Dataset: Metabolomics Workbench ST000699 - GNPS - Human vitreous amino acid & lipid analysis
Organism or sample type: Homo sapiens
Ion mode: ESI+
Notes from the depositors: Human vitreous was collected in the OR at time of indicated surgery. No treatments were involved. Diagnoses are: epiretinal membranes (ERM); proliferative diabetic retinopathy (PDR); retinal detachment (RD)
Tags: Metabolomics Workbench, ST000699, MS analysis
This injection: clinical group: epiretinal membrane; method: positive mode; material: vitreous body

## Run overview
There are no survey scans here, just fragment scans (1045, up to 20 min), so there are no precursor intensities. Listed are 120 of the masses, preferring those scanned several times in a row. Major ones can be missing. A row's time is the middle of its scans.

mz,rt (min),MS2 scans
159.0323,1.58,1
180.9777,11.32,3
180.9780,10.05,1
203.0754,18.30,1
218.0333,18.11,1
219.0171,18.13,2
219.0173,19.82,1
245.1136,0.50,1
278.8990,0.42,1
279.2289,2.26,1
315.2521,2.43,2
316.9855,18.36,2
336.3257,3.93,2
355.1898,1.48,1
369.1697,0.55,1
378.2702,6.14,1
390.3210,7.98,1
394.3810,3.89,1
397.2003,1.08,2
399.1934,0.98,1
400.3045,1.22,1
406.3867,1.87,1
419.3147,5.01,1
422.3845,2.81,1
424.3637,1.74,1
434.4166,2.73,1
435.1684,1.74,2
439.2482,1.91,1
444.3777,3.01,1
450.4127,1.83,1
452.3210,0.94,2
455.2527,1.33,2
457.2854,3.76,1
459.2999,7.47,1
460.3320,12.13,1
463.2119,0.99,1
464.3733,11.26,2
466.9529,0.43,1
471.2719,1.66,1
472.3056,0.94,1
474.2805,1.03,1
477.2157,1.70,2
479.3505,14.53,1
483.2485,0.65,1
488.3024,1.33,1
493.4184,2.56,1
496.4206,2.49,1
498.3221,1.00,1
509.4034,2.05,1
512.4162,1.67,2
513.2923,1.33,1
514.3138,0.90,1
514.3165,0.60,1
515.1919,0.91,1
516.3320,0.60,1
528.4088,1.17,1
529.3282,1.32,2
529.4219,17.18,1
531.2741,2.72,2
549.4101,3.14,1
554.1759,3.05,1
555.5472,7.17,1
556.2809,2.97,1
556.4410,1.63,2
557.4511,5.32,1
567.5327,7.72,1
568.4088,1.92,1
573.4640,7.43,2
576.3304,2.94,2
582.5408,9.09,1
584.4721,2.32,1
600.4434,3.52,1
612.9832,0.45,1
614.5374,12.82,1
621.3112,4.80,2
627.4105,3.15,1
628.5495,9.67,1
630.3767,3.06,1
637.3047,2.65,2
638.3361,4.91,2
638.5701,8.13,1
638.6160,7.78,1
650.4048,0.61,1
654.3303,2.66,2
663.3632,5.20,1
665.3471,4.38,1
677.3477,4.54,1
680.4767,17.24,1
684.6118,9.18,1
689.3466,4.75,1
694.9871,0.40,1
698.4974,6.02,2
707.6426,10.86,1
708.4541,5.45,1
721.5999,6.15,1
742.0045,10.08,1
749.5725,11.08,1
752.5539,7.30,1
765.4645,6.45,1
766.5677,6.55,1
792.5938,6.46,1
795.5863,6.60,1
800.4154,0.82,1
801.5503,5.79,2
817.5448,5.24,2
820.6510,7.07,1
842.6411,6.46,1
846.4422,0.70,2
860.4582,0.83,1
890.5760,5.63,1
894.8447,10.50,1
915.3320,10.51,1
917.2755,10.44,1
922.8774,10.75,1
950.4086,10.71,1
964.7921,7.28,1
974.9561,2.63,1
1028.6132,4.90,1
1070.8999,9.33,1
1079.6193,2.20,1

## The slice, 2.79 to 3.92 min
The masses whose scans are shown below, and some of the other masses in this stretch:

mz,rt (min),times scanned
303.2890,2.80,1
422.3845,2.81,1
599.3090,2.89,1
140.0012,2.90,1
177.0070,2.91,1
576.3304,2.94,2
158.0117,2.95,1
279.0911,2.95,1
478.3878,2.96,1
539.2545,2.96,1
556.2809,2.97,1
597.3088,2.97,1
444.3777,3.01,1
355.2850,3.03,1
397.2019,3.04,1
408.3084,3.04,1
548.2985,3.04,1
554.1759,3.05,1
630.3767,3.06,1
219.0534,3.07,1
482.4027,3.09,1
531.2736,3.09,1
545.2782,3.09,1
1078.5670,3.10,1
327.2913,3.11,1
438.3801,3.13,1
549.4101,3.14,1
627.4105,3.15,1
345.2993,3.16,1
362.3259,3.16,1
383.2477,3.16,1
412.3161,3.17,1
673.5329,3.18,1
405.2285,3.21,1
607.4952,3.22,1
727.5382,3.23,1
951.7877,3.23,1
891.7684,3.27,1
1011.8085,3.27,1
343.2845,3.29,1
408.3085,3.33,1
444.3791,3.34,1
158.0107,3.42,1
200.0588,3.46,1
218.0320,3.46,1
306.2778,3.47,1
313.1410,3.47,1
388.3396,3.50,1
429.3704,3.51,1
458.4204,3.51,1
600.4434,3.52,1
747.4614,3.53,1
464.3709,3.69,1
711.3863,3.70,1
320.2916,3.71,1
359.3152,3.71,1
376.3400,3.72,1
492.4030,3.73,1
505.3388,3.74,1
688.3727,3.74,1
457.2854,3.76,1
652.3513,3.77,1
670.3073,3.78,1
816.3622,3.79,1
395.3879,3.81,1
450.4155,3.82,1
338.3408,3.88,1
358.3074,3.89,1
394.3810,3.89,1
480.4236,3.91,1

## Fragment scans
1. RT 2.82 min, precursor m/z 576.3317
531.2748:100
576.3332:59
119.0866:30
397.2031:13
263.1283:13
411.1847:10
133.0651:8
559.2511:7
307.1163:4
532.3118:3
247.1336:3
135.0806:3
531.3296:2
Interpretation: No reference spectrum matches. Formula: undetermined. Precursor loses C2H7N to 531.2748. Small ions: 119.0866 C9H11+.

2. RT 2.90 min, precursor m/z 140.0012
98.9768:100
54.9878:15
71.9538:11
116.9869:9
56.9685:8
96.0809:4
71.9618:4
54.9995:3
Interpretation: Reads as inorganic or metal-containing ion. Estimated probability 0.80.

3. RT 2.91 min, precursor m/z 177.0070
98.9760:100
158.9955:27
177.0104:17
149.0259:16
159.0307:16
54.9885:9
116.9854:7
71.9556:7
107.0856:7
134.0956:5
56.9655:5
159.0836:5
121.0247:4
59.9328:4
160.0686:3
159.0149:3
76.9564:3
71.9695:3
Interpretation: Reads as metal adduct ion. Estimated probability 0.59.

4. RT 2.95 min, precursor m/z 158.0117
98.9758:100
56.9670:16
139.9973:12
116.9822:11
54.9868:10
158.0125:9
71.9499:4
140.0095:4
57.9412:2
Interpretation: Reads as inorganic or metal-containing ion. Estimated probability 0.80.

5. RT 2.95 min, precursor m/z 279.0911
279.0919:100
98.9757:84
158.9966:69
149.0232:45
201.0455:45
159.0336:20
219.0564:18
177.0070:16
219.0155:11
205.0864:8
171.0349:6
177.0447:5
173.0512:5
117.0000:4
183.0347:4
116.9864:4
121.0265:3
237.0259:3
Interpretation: Reads as metal adduct ion. Estimated probability 0.56.

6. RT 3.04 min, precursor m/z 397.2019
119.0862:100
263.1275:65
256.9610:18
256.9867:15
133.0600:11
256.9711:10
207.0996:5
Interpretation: Ion formula C24H29O5+; adduct and structure open. Estimated probability 0.94.
Ranked candidates for C24H30O6 [M+H-H2O]+: 21% Dimethyldibenzylidene sorbitol, Cc1ccc(C2OC3COC(c4ccc(C)c(C)c4)OC3C(C(O)CO)O2)cc1C; 4% Cc1ccc(C)c(C2OC3COC(c4cc(C)ccc4C)OC3C(C(O)CO)O2)c1; 75% none of these
Peak formulas, by exact mass: 119.0862 C9H11+; 263.1275 C15H19O4+

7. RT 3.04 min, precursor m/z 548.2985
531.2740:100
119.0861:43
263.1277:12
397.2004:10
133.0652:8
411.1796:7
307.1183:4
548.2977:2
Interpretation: C33H42NO6+; most likely C33H38O6 as [M+NH4]+. No structure assigned. Estimated probability 0.90.
Peak formulas, by exact mass: 119.0861 C9H11+; 133.0652 C9H9O+; 263.1277 C15H19O4+; 397.2004 C24H29O5+; 411.1796 C24H27O6+; 531.2740 C33H39O6+ (NH3 lost); 548.2977 precursor

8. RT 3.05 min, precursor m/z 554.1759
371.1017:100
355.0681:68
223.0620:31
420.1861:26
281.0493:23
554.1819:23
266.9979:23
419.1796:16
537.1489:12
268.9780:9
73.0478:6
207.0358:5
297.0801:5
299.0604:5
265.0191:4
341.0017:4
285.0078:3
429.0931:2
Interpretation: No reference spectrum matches. Formula: undetermined. Precursor loses NH3 to 537.1489.

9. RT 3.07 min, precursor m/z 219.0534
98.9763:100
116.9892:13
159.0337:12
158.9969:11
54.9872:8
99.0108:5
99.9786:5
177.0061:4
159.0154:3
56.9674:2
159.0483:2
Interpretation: Reads as metal adduct ion. Estimated probability 0.60.

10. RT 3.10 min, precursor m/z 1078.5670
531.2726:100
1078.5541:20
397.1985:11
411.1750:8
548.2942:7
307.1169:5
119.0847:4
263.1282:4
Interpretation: Elutes with scan 7, and together they fit one molecule, C33H38O6, as [M+NH4]+ there and [2M+NH4]+ here. The ion is then C66H80NO12+.

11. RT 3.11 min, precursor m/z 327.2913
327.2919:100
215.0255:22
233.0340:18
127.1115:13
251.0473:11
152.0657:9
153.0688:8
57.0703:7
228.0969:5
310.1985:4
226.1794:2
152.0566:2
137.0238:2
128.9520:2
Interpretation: Best ion formula, uncertain: C20H39O3+. A better scan would help confirm this.

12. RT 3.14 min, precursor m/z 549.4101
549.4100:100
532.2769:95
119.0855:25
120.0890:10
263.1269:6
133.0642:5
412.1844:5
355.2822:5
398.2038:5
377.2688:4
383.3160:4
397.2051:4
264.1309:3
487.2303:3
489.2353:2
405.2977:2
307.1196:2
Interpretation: Best ion formula, uncertain: C31H58NaO6+.

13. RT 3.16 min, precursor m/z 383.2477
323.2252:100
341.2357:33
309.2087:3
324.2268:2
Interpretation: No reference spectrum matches. Formula candidates: C19H35N4O2S+ 0.09.

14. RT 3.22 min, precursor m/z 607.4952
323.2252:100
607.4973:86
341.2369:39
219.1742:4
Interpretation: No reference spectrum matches. Formula candidates: C36H68N2O3P+ 0.78. Top candidate: [M+H]+ of C36H67N2O3P.

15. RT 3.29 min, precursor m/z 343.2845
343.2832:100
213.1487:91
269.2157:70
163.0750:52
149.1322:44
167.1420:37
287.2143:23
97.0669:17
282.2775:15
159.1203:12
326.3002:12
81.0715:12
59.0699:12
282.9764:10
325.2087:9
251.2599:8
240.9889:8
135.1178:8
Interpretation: Tentatively dibutyl dodecanedioate, CCCCOC(=O)CCCCCCCCCCC(=O)OCCCC or a related isomer (C20H38O4, [M+H]+).

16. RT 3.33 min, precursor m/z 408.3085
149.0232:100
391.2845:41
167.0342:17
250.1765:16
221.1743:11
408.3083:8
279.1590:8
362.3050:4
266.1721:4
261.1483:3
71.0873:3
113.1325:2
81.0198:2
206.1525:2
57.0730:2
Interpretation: C24H42NO4+; most likely C24H38O4 as [M+NH4]+. No structure assigned. Estimated probability 0.87. Likely class: Benzene and substituted derivatives.
Peak formulas, by exact mass: 149.0232 C8H5O3+; 167.0342 C8H7O4+; 221.1743 C11H25O4+; 279.1590 C16H23O4+; 362.3050 C23H40NO2+ (CH2O2 lost); 391.2845 C24H39O4+ (NH3 lost); 408.3083 precursor

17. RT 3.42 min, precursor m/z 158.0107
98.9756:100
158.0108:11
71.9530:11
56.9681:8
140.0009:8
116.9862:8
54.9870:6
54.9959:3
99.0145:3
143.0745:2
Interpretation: Reads as inorganic or metal-containing ion. Estimated probability 0.80.

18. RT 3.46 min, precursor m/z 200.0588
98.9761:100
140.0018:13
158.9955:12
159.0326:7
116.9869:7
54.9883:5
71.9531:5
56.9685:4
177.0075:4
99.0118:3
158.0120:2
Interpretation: Probably not a sample metabolite as such: calcium adduct ion, CaC7H14NO3+. Estimated probability 0.58.

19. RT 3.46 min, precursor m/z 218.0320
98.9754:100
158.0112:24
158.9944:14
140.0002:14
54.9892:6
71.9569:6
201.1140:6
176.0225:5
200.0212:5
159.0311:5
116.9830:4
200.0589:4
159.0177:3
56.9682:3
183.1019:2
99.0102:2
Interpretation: Probably not a sample metabolite as such: calcium adduct ion, CaC6H12NO5+. Estimated probability 0.62.

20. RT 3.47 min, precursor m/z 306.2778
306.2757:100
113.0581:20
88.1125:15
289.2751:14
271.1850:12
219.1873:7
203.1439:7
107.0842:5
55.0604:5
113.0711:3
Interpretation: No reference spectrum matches. Formula: undetermined. Small ions: 88.1125 C5H14N+.

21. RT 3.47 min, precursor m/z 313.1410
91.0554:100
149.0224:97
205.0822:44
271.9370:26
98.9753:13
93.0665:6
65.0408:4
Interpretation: Likely Benzyl butyl phthalate, CCCCOC(=O)c1ccccc1C(=O)OCc1ccccc1 or a close isomer (C19H20O4, [M+H]+). Estimated probability 0.80. Likely class: Benzene and substituted derivatives.
Ranked candidates for C19H20O4 [M+H]+: 44% Benzyl butyl phthalate, CCCCOC(=O)c1ccccc1C(=O)OCc1ccccc1; 56% none of these
Peak formulas, by exact mass: 91.0554 C7H7+; 149.0224 C8H5O3+

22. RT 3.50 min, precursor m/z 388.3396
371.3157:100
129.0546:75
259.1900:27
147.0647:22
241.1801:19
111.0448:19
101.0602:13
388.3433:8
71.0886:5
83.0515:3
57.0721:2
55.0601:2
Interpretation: Likely Di(2-ethylhexyl) adipate, CCCCC(CC)COC(=O)CCCCC(=O)OCC(CC)CCCC or a close isomer (C22H42O4, [M+NH4]+). Estimated probability 0.74. Likely class: Fatty Acyls.
Ranked candidates for C22H42O4 [M+NH4]+: 42% Di(2-ethylhexyl) adipate, CCCCC(CC)COC(=O)CCCCC(=O)OCC(CC)CCCC; 7% Dioctyl adipate, CCCCCCCCOC(=O)CCCCC(=O)OCCCCCCCC; 51% none of these
Peak formulas, by exact mass: 101.0602 C5H9O2+; 111.0448 C6H7O2+; 129.0546 C6H9O3+; 147.0647 C6H11O4+; 259.1900 C14H27O4+; 371.3157 C22H43O4+ (NH3 lost); 388.3433 precursor

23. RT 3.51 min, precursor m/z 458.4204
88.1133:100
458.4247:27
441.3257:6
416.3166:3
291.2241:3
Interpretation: Best ion formula, uncertain: C27H56NO4+. Estimated probability 0.50.
Peak formulas, by exact mass: 88.1133 C5H14N+; 458.4247 precursor

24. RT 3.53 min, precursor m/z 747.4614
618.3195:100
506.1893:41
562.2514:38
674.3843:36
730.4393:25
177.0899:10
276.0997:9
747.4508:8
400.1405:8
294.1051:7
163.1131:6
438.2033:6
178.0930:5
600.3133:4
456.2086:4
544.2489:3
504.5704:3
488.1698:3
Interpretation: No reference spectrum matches. Formula: undetermined. Precursor loses NH3 to 730.4393. Small ions: 163.1131 C11H15O+.

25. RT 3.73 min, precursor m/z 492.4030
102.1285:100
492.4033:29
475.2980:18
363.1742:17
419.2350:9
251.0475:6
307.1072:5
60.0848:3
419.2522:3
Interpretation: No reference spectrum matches. Formula candidates: C30H54NO4+ 0.09. Small ions: 102.1285 C6H16N+.

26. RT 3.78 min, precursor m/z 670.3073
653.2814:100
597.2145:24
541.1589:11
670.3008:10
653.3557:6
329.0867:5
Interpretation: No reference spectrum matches. Formula candidates: C32H48NO14+ 0.54. Top candidate: [M+NH4]+ of C32H44O14. Assuming C32H48NO14+: fragment formulas: 653.2814 C32H45O14+, 597.2145 C28H37O14+, 541.1589 C24H29O14+, 329.0867 C14H17O9+. Precursor loses NH3 to 653.2814.

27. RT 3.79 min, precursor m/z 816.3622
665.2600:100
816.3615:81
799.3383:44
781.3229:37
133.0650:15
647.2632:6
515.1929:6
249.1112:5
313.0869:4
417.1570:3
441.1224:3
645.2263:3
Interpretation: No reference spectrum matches. Formula: undetermined. Precursor loses NH3 to 799.3383, H2O + NH3 to 781.3229.

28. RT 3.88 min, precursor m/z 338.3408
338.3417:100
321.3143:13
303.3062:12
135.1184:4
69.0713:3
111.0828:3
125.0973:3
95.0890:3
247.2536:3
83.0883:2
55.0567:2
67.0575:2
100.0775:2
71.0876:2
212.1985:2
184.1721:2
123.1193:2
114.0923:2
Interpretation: C22H44NO+; most likely C22H43NO as [M+H]+. No structure assigned.

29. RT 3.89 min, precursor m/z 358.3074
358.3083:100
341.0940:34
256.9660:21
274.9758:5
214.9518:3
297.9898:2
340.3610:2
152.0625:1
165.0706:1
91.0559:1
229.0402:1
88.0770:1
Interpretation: Ion formula C22H41NNaO+; adduct and structure open. This ion alone may not settle the call.

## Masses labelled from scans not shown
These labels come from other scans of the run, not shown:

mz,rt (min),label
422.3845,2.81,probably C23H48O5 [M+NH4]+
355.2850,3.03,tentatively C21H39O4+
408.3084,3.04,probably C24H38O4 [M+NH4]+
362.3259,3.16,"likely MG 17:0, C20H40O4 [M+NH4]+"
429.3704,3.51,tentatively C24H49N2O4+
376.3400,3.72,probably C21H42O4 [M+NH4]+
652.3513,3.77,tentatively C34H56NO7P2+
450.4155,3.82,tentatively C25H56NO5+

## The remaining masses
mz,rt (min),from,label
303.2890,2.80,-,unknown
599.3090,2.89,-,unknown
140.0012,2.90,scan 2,probably an inorganic or metal-containing ion
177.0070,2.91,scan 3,probably a metal adduct ion
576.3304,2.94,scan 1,unknown
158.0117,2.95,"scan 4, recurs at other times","probably an inorganic or metal-containing ion (perhaps background, or a peak's tail)"
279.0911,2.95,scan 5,probably a metal adduct ion
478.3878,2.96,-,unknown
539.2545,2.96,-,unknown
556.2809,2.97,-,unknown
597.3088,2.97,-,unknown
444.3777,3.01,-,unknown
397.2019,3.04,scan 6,C24H29O5+
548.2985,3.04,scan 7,probably C33H38O6 [M+NH4]+
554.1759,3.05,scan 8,unknown
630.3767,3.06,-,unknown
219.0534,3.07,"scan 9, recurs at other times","probably a metal adduct ion (perhaps background, or a peak's tail)"
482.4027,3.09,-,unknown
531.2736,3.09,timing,probably [M+H]+ of the molecule that gives 548.2985 (C33H38O6)
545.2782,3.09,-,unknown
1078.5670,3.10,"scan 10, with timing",probably [2M+NH4]+ of the molecule that gives 548.2985 (C33H38O6)
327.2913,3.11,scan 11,tentatively C20H39O3+
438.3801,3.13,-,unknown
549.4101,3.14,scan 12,tentatively C31H58NaO6+
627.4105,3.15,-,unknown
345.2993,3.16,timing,probably [M+H]+ of the molecule that gives 362.3259 (likely MG 17:0)
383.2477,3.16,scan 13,unknown
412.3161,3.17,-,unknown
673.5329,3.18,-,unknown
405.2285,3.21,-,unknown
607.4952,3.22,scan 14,unknown
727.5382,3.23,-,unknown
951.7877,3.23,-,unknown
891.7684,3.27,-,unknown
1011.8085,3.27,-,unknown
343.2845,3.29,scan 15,"tentatively dibutyl dodecanedioate or an isomer, C20H38O4 [M+H]+, usually a lab contaminant"
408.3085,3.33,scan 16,probably C24H38O4 [M+NH4]+
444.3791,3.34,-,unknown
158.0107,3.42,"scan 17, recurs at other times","probably an inorganic or metal-containing ion (perhaps background, or a peak's tail)"
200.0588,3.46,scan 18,probably a calcium adduct ion
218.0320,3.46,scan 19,probably a calcium adduct ion
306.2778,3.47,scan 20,unknown
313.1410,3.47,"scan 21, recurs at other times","likely Benzyl butyl phthalate or an isomer, C19H20O4 [M+H]+, usually a lab contaminant (perhaps background, or a peak's tail)"
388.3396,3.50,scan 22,"likely Di(2-ethylhexyl) adipate or an isomer, C22H42O4 [M+NH4]+, usually a lab contaminant"
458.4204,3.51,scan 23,tentatively C27H56NO4+
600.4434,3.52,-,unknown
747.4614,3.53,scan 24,unknown
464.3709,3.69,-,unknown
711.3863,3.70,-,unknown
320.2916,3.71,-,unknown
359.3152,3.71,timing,probably [M+H]+ of the molecule that gives 376.3400 (C21H42O4)
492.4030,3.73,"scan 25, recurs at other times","unknown (perhaps background, or a peak's tail)"
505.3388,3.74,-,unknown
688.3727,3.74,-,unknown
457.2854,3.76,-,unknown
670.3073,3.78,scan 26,unknown
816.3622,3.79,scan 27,unknown
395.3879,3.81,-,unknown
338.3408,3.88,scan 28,probably C22H43NO [M+H]+
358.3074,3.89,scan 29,probably C22H41NNaO+
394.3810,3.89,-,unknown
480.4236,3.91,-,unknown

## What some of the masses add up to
- At 3.04 min, 3 masses probably come from one molecule, C33H38O6: 548.2985 [M+NH4]+, 531.2736 [M+H]+ and 1078.5670 [2M+NH4]+.
- At 3.16 min, 2 masses probably come from one molecule, likely MG 17:0 (C20H40O4): 362.3259 [M+NH4]+ and 345.2993 [M+H]+.
- At 3.72 min, 2 masses probably come from one molecule, C21H42O4: 376.3400 [M+NH4]+ and 359.3152 [M+H]+.